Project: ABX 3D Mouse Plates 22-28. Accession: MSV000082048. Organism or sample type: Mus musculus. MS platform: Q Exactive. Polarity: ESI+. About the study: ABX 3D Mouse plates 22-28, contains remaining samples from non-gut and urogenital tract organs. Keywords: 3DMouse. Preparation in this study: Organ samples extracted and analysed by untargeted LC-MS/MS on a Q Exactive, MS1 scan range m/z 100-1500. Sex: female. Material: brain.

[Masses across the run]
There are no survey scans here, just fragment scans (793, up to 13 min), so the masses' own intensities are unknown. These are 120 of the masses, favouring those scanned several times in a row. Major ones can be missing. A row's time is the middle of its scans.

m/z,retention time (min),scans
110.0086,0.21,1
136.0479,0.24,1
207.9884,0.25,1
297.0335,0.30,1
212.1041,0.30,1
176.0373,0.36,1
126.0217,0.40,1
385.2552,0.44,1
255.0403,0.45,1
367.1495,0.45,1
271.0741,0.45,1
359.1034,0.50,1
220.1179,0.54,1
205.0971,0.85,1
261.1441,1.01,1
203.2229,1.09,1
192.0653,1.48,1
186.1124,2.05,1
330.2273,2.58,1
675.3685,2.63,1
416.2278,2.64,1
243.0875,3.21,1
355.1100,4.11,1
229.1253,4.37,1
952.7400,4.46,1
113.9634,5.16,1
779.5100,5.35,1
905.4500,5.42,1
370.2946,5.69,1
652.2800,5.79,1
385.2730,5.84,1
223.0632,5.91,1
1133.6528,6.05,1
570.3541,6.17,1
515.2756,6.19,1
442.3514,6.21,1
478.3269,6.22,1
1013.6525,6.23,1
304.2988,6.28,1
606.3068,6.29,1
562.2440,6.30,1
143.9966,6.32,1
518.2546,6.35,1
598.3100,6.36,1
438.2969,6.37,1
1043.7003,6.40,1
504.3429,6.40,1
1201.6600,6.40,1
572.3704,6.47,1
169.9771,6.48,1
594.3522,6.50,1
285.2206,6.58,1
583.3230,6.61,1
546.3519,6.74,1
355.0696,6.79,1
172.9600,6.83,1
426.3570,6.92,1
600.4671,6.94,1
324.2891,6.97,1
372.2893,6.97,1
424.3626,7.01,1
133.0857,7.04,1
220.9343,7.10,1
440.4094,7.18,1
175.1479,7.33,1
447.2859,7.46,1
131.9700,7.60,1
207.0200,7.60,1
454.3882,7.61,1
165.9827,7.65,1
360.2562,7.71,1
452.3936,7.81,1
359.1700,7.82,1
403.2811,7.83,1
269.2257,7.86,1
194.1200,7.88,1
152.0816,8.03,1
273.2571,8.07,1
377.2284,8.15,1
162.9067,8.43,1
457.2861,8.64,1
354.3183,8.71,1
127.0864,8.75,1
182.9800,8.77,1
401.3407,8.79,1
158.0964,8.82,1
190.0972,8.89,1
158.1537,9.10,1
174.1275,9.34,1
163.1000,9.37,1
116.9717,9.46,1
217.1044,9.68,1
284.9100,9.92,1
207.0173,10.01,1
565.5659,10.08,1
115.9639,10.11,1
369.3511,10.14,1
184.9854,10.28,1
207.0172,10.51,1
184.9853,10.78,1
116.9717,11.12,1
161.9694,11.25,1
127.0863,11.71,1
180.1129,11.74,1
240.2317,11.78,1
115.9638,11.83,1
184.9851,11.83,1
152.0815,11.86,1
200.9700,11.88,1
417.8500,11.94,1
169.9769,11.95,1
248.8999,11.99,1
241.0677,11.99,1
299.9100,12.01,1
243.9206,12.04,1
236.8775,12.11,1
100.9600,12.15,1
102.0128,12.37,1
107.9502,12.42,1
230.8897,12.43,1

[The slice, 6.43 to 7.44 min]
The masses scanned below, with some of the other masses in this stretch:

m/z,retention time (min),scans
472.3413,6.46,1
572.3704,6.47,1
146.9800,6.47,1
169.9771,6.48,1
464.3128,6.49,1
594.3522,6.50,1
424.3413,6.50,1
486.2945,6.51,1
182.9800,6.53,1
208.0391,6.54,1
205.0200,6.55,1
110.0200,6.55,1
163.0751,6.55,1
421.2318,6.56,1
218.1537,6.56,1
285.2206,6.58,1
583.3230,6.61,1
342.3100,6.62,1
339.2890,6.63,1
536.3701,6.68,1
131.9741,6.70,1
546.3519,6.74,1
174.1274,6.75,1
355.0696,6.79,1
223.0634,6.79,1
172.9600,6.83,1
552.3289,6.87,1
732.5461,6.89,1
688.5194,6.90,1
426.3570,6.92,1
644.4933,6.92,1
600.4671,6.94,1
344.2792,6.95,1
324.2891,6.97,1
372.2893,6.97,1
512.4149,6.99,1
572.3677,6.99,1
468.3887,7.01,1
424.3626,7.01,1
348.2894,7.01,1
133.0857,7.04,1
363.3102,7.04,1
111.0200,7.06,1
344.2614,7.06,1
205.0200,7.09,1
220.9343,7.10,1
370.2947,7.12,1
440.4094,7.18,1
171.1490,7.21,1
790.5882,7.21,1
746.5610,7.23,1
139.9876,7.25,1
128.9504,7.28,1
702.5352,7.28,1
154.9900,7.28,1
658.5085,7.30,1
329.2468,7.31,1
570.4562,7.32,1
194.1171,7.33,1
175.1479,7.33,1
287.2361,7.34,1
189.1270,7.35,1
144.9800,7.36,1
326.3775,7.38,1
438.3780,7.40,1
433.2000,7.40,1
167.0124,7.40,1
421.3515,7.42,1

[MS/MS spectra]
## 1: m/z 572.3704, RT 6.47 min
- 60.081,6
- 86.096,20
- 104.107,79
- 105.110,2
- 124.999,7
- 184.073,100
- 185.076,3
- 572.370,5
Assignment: Lipid: LPC 22:4 (C30H54NO7P, [M+H]+).
Peak assignments: 60.081 = C3H10N+ | 86.096 = C5H12N+ | 104.107 = C5H14NO+ | 124.999 = C2H6O4P+ | 184.073 = C5H15NO4P+ | 572.370 = C30H55NO7P+ precursor

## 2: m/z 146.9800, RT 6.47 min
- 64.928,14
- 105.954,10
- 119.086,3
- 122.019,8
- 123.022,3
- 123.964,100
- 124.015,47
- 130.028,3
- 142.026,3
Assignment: Likely inorganic or metal-containing ion. This scan alone may not settle the call. Estimated probability 0.78.

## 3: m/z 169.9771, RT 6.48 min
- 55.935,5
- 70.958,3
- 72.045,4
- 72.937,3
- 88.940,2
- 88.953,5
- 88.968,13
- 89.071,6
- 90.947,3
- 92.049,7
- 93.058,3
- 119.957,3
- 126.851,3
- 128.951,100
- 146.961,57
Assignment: Likely inorganic or metal-containing ion. Estimated probability 0.80.

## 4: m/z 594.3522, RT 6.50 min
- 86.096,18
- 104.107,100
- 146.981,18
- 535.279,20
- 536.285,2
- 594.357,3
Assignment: Appears at about the same time as scan 1, and the two masses fit one molecule, C30H54NO7P, as [M+H]+ there and [M+Na]+ here. A weak lead: LPC 22:4, C30H54NO7P, [M+Na]+. Estimated probability 0.62.
Peak assignments: 86.096 = C5H12N+ | 104.107 = C5H14NO+ | 146.981 = C2H5NaO4P+ | 535.279 = C27H45NaO7P+ | 594.357 = C30H54NNaO7P+ precursor

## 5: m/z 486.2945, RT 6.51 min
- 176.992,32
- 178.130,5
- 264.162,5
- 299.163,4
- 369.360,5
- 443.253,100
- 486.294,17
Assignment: A weak lead: LPE O-18:2, C23H46NO6P, [M+Na]+. Estimated probability 0.59.
Peak assignments: 176.992 = C3H7NaO5P+ | 443.253 = C21H41NaO6P+ | 486.294 = C23H46NNaO6P+ precursor

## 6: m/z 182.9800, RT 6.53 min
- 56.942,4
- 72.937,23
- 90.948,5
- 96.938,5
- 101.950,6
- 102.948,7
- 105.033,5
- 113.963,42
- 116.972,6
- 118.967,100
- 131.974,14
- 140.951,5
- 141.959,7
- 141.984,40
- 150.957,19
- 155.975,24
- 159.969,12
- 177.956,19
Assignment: Likely inorganic or metal-containing ion. Estimated probability 0.80.

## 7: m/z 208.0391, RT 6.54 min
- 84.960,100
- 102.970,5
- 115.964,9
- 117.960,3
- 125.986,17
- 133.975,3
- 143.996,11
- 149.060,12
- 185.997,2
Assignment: Probably not a sample metabolite as such: calcium adduct ion, CaC7H10N3O2+. Estimated probability 0.80.

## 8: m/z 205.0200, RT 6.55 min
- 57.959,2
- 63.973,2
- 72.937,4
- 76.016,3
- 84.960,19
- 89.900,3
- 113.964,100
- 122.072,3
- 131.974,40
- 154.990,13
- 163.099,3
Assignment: Likely inorganic or metal-containing ion. Estimated probability 0.80.

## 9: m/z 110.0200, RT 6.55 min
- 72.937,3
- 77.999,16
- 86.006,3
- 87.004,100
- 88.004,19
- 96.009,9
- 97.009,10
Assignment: Likely inorganic or metal-containing ion. This scan alone may not settle the call. Estimated probability 0.89.

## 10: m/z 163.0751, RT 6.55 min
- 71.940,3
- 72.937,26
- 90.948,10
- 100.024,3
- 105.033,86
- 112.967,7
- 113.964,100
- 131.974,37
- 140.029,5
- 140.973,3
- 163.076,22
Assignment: Ion formula C10H11O2+; adduct and structure open. Some main peaks are unassigned, so the spectrum may be mixed.

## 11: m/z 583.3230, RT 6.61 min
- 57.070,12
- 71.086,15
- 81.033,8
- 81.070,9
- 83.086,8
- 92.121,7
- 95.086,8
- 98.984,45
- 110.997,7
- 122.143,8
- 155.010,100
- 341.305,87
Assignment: Likely the lipid LPI 18:0 (C27H53O12P, [M+H-H2O]+). Estimated probability 0.81.
Peak assignments: 57.070 = C4H9+ | 71.086 = C5H11+ | 81.033 = C5H5O+ | 81.070 = C6H9+ | 83.086 = C6H11+ | 95.086 = C7H11+ | 98.984 = H4O4P+ | 155.010 = C3H8O5P+ | 341.305 = C21H41O3+

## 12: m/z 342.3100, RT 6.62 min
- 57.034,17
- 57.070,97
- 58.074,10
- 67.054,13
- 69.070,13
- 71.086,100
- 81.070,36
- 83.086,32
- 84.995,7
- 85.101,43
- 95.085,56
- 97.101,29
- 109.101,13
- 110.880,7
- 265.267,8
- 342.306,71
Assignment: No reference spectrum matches. Ranked ion formulas (unconfirmed): C19H40N3O2+ 0.20. Low-mass fragments fit 109.101 C8H13+, 97.101 C7H13+, 95.085 C7H11+, 85.101 C6H13+, 83.086 C6H11+, 81.070 C6H9+, 71.086 C5H11+, 69.070 C5H9+, 67.054 C5H7+, 57.070 C4H9+, 57.034 C3H5O+.

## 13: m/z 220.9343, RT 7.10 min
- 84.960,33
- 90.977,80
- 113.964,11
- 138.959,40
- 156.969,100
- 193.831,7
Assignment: Likely inorganic or metal-containing ion. Estimated probability 0.80.

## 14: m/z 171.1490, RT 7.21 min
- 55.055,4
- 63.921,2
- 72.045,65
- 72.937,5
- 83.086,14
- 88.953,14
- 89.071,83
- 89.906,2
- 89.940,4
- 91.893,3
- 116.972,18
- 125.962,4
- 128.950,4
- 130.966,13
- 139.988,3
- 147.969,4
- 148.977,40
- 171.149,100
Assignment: Tentatively 3-Cyclohexyl-1,1-dimethylurea, CN(C)C(=O)NC1CCCCC1 (C9H18N2O, [M+H]+). Estimated probability 0.58.
Peak assignments: 55.055 = C4H7+ | 72.045 = C3H6NO+ | 83.086 = C6H11+ | 89.071 = C3H9N2O+ | 171.149 = C9H19N2O+ precursor
Candidates for C9H18N2O [M+H]+, with the chance of each: 0.58 3-Cyclohexyl-1,1-dimethylurea, CN(C)C(=O)NC1CCCCC1 | 0.42 something else

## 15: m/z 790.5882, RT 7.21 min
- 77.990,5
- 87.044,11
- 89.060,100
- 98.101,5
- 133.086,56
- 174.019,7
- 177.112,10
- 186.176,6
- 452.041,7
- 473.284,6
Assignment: Ion formula probably C39H84NO14+. Estimated probability 0.58.
Peak assignments: 87.044 = C4H7O2+ | 89.060 = C4H9O2+ | 133.086 = C6H13O3+ | 177.112 = C8H17O4+
Candidates for C39H80O14 [M+NH4]+, with the chance of each: 0.47 CCCCCCCCCCCCCOCCOCCOCCOCCOCCOCCOCCOCCOCCOCCOCCOCCOCCO | 0.53 something else

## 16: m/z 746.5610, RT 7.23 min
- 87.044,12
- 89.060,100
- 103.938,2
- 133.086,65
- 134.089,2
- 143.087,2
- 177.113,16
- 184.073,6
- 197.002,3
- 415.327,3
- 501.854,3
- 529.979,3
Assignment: C37H80NO13+; most likely C37H76O13 as [M+NH4]+. No structure assigned. Estimated probability 0.88. Likely class: Organooxygen compounds.
Peak assignments: 87.044 = C4H7O2+ | 89.060 = C4H9O2+ | 133.086 = C6H13O3+ | 177.113 = C8H17O4+
Candidates for C37H76O13 [M+NH4]+, with the chance of each: 0.46 CCCCCCCCCCCCCOCCOCCOCCOCCOCCOCCOCCOCCOCCOCCOCCOCCO | 0.04 CC(C)CCCCCCCCCCOCCOCCOCCOCCOCCOCCOCCOCCOCCOCCOCCOCCO | 0.50 something else

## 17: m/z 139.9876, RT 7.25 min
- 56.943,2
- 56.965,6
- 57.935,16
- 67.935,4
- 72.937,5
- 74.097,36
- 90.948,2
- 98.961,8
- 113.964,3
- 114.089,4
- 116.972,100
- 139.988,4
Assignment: Likely inorganic or metal-containing ion. Estimated probability 0.80.

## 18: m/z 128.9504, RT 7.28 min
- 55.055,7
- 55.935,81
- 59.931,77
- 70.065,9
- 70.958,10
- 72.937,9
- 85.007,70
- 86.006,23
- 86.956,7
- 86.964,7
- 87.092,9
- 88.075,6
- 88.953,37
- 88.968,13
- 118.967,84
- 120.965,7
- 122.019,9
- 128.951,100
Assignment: Likely inorganic or metal-containing ion. Estimated probability 0.80.

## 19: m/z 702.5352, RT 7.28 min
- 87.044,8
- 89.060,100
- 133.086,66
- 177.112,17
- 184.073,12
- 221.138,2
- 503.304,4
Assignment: C35H76NO12+; most likely C35H72O12 as [M+NH4]+. No structure assigned. Estimated probability 0.85. Likely class: Organooxygen compounds.
Peak assignments: 87.044 = C4H7O2+ | 89.060 = C4H9O2+ | 133.086 = C6H13O3+ | 177.112 = C8H17O4+ | 503.304 = C22H47O12+
Candidates for C35H72O12 [M+NH4]+, with the chance of each: 0.46 CCCCCCCCCCCCCOCCOCCOCCOCCOCCOCCOCCOCCOCCOCCOCCO | 0.04 CC(C)CCCCCCCCCCOCCOCCOCCOCCOCCOCCOCCOCCOCCOCCOCCO | 0.50 something else

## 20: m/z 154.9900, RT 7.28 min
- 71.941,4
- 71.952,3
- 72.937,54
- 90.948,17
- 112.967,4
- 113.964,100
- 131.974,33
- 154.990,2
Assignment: Likely inorganic or metal-containing ion. Estimated probability 0.80.

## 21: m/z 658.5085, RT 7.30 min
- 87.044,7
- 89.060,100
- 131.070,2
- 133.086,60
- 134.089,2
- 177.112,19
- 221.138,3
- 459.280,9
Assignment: C33H72NO11+; most likely C33H68O11 as [M+NH4]+. No structure assigned. Estimated probability 0.78. Likely class: Organooxygen compounds.
Peak assignments: 87.044 = C4H7O2+ | 89.060 = C4H9O2+ | 133.086 = C6H13O3+ | 177.112 = C8H17O4+ | 459.280 = C20H43O11+
Candidates for C33H68O11 [M+NH4]+, with the chance of each: 0.23 C13-Alcohol-10-ethoxylate, CCCCCCCCCCCCCOCCOCCOCCOCCOCCOCCOCCOCCOCCOCCO | 0.20 CCCCCCCCCCCC(C)OCCOCCOCCOCCOCCOCCOCCOCCOCCOCCO | 0.05 CC(C)CCCCCCCCCCOCCOCCOCCOCCOCCOCCOCCOCCOCCOCCO | 0.52 something else

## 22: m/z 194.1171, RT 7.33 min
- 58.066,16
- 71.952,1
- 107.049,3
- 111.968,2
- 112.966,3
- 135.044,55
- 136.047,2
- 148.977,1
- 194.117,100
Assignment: Tentatively (4-carboxyphenyl)methyl-trimethylazanium, C[N+](C)(C)Cc1ccc(C(=O)O)cc1 (C11H16NO2, [M]+). Estimated probability 0.57.
Peak assignments: 58.066 = C3H8N+ | 107.049 = C7H7O+ | 135.044 = C8H7O2+ | 194.117 = C11H16NO2+ precursor
Candidates for C11H16NO2 [M]+, with the chance of each: 0.57 (4-carboxyphenyl)methyl-trimethylazanium, C[N+](C)(C)Cc1ccc(C(=O)O)cc1 | 0.06 (3-carboxyphenyl)methyl-trimethylazanium, C[N+](C)(C)Cc1cccc(C(=O)O)c1 | 0.37 something else

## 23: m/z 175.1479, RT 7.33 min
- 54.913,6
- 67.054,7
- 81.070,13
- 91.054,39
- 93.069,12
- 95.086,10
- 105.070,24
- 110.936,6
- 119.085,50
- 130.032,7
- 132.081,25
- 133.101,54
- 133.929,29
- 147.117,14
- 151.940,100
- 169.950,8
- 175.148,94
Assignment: Ion formula C13H19+; adduct and structure open. Estimated probability 1.00.
Peak assignments: 67.054 = C5H7+ | 81.070 = C6H9+ | 91.054 = C7H7+ | 93.069 = C7H9+ | 95.086 = C7H11+ | 105.070 = C8H9+ | 119.085 = C9H11+ | 133.101 = C10H13+ | 147.117 = C11H15+ | 175.148 = C13H19+ precursor

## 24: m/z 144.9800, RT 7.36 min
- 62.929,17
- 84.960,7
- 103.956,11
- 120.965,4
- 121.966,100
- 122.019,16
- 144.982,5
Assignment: Likely inorganic or metal-containing ion. Estimated probability 0.80.

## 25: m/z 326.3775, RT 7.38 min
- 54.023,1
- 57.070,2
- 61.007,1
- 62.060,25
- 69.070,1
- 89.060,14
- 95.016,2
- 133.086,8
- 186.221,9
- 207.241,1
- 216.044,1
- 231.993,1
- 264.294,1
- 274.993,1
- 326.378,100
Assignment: Ion formula probably C22H48N+.

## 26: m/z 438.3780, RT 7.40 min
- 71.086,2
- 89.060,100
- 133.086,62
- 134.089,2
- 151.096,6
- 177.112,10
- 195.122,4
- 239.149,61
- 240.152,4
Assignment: C23H52NO6+; most likely C23H48O6 as [M+NH4]+. No structure assigned. Estimated probability 0.89. Likely class: Organooxygen compounds.
Peak assignments: 151.096 = C6H15O4+ | 195.122 = C8H19O5+ | 239.149 = C10H23O6+
Candidates for C23H48O6 [M+NH4]+, with the chance of each: 0.20 2-[2-[2-[2-(2-tridecoxyethoxy)ethoxy]ethoxy]ethoxy]ethanol, CCCCCCCCCCCCCOCCOCCOCCOCCOCCO | 0.11 CCCCCCCCCCCC(C)OCCOCCOCCOCCOCCO (in silico) | 0.69 something else

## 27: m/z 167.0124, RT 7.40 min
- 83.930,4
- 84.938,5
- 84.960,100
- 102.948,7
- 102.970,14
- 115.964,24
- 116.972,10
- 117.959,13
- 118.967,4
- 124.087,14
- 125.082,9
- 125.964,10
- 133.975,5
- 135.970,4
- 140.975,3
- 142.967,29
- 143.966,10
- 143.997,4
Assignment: Likely inorganic or metal-containing ion. Estimated probability 0.80.

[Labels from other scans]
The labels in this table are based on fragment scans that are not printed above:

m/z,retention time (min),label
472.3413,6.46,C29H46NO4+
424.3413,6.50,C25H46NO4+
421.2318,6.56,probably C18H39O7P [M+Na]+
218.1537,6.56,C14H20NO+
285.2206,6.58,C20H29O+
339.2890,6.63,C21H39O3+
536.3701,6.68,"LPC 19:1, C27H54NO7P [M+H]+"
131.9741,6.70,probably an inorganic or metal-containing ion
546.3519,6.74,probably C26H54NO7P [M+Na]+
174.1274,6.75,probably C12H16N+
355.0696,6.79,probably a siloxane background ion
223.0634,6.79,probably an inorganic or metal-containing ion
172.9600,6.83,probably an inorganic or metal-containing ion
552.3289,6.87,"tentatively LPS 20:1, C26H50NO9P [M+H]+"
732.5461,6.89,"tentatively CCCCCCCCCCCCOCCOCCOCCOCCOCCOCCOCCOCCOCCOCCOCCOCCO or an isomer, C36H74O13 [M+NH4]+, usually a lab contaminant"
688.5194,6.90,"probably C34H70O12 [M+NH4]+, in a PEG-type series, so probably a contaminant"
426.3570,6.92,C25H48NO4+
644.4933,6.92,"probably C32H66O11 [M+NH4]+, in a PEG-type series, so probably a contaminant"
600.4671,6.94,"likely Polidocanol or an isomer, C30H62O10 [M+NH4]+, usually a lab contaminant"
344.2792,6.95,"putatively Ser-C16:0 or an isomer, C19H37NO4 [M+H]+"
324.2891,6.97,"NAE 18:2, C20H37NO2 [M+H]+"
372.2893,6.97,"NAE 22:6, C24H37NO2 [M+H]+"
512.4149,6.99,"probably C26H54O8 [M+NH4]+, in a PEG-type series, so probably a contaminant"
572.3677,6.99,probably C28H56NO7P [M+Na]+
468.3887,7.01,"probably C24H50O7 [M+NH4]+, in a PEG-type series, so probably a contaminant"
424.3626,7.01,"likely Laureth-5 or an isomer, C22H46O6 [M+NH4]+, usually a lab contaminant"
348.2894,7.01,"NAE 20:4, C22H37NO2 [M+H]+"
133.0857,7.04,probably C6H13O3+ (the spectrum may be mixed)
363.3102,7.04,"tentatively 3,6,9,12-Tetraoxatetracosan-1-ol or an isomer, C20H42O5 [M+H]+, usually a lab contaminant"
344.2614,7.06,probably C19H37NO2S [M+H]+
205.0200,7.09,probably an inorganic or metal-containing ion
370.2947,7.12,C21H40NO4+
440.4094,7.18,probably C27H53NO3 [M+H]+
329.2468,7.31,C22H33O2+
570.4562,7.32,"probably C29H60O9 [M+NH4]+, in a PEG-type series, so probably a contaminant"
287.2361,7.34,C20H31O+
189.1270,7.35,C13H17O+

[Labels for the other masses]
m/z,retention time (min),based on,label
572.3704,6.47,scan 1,"LPC 22:4, C30H54NO7P [M+H]+"
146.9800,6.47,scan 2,probably an inorganic or metal-containing ion
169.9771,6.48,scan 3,probably an inorganic or metal-containing ion
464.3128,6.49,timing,probably [M+H]+ of the molecule that gives 486.2945 (tentatively LPE O-18:2)
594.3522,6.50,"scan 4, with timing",probably [M+Na]+ of the molecule that gives 572.3704 (LPC 22:4)
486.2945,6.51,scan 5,"tentatively LPE O-18:2, C23H46NO6P [M+Na]+"
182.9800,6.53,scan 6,probably an inorganic or metal-containing ion
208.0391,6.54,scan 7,probably a calcium adduct ion
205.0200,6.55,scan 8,probably an inorganic or metal-containing ion
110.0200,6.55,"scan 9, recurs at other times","probably an inorganic or metal-containing ion (perhaps background, or a peak's tail)"
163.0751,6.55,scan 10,probably C10H11O2+ (the spectrum may be mixed)
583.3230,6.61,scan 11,"likely LPI 18:0, C27H53O12P [M+H-H2O]+"
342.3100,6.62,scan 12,no label
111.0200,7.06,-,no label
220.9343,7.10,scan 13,probably an inorganic or metal-containing ion
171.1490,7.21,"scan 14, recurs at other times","tentatively 3-Cyclohexyl-1,1-dimethylurea, C9H18N2O [M+H]+ (perhaps background, or a peak's tail)"
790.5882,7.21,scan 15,tentatively C39H84NO14+
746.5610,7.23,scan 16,probably C37H76O13 [M+NH4]+
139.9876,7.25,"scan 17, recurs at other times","probably an inorganic or metal-containing ion (perhaps background, or a peak's tail)"
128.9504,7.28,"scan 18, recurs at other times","probably an inorganic or metal-containing ion (perhaps background, or a peak's tail)"
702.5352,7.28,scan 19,probably C35H72O12 [M+NH4]+
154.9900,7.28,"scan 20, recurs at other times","probably an inorganic or metal-containing ion (perhaps background, or a peak's tail)"
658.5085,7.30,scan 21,probably C33H68O11 [M+NH4]+
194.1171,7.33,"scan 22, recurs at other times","tentatively (4-carboxyphenyl)methyl-trimethylazanium, C11H16NO2 [M]+, usually a lab contaminant (perhaps background, or a peak's tail)"
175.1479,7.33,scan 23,C13H19+
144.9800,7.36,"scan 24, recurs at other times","probably an inorganic or metal-containing ion (perhaps background, or a peak's tail)"
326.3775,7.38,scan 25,tentatively C22H48N+
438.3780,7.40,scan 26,"probably C23H48O6 [M+NH4]+, in a PEG-type series, so probably a contaminant"
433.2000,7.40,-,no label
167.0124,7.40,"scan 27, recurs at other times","probably an inorganic or metal-containing ion (perhaps background, or a peak's tail)"
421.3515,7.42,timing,"probably [M+H]+ of the molecule that gives 438.3780 (C23H48O6), in a PEG-type series, so probably a contaminant"

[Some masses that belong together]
- At 6.47 min, 2 masses probably come from one molecule, LPC 22:4 (C30H54NO7P): 572.3704 [M+H]+ and 594.3522 [M+Na]+.
- At 6.51 min, 2 masses probably come from one molecule, tentatively LPE O-18:2 (C23H46NO6P): 486.2945 [M+Na]+ and 464.3128 [M+H]+.
- At 7.40 min, 2 masses probably come from one molecule, C23H48O6, in a PEG-type series, so probably a contaminant: 438.3780 [M+NH4]+ and 421.3515 [M+H]+.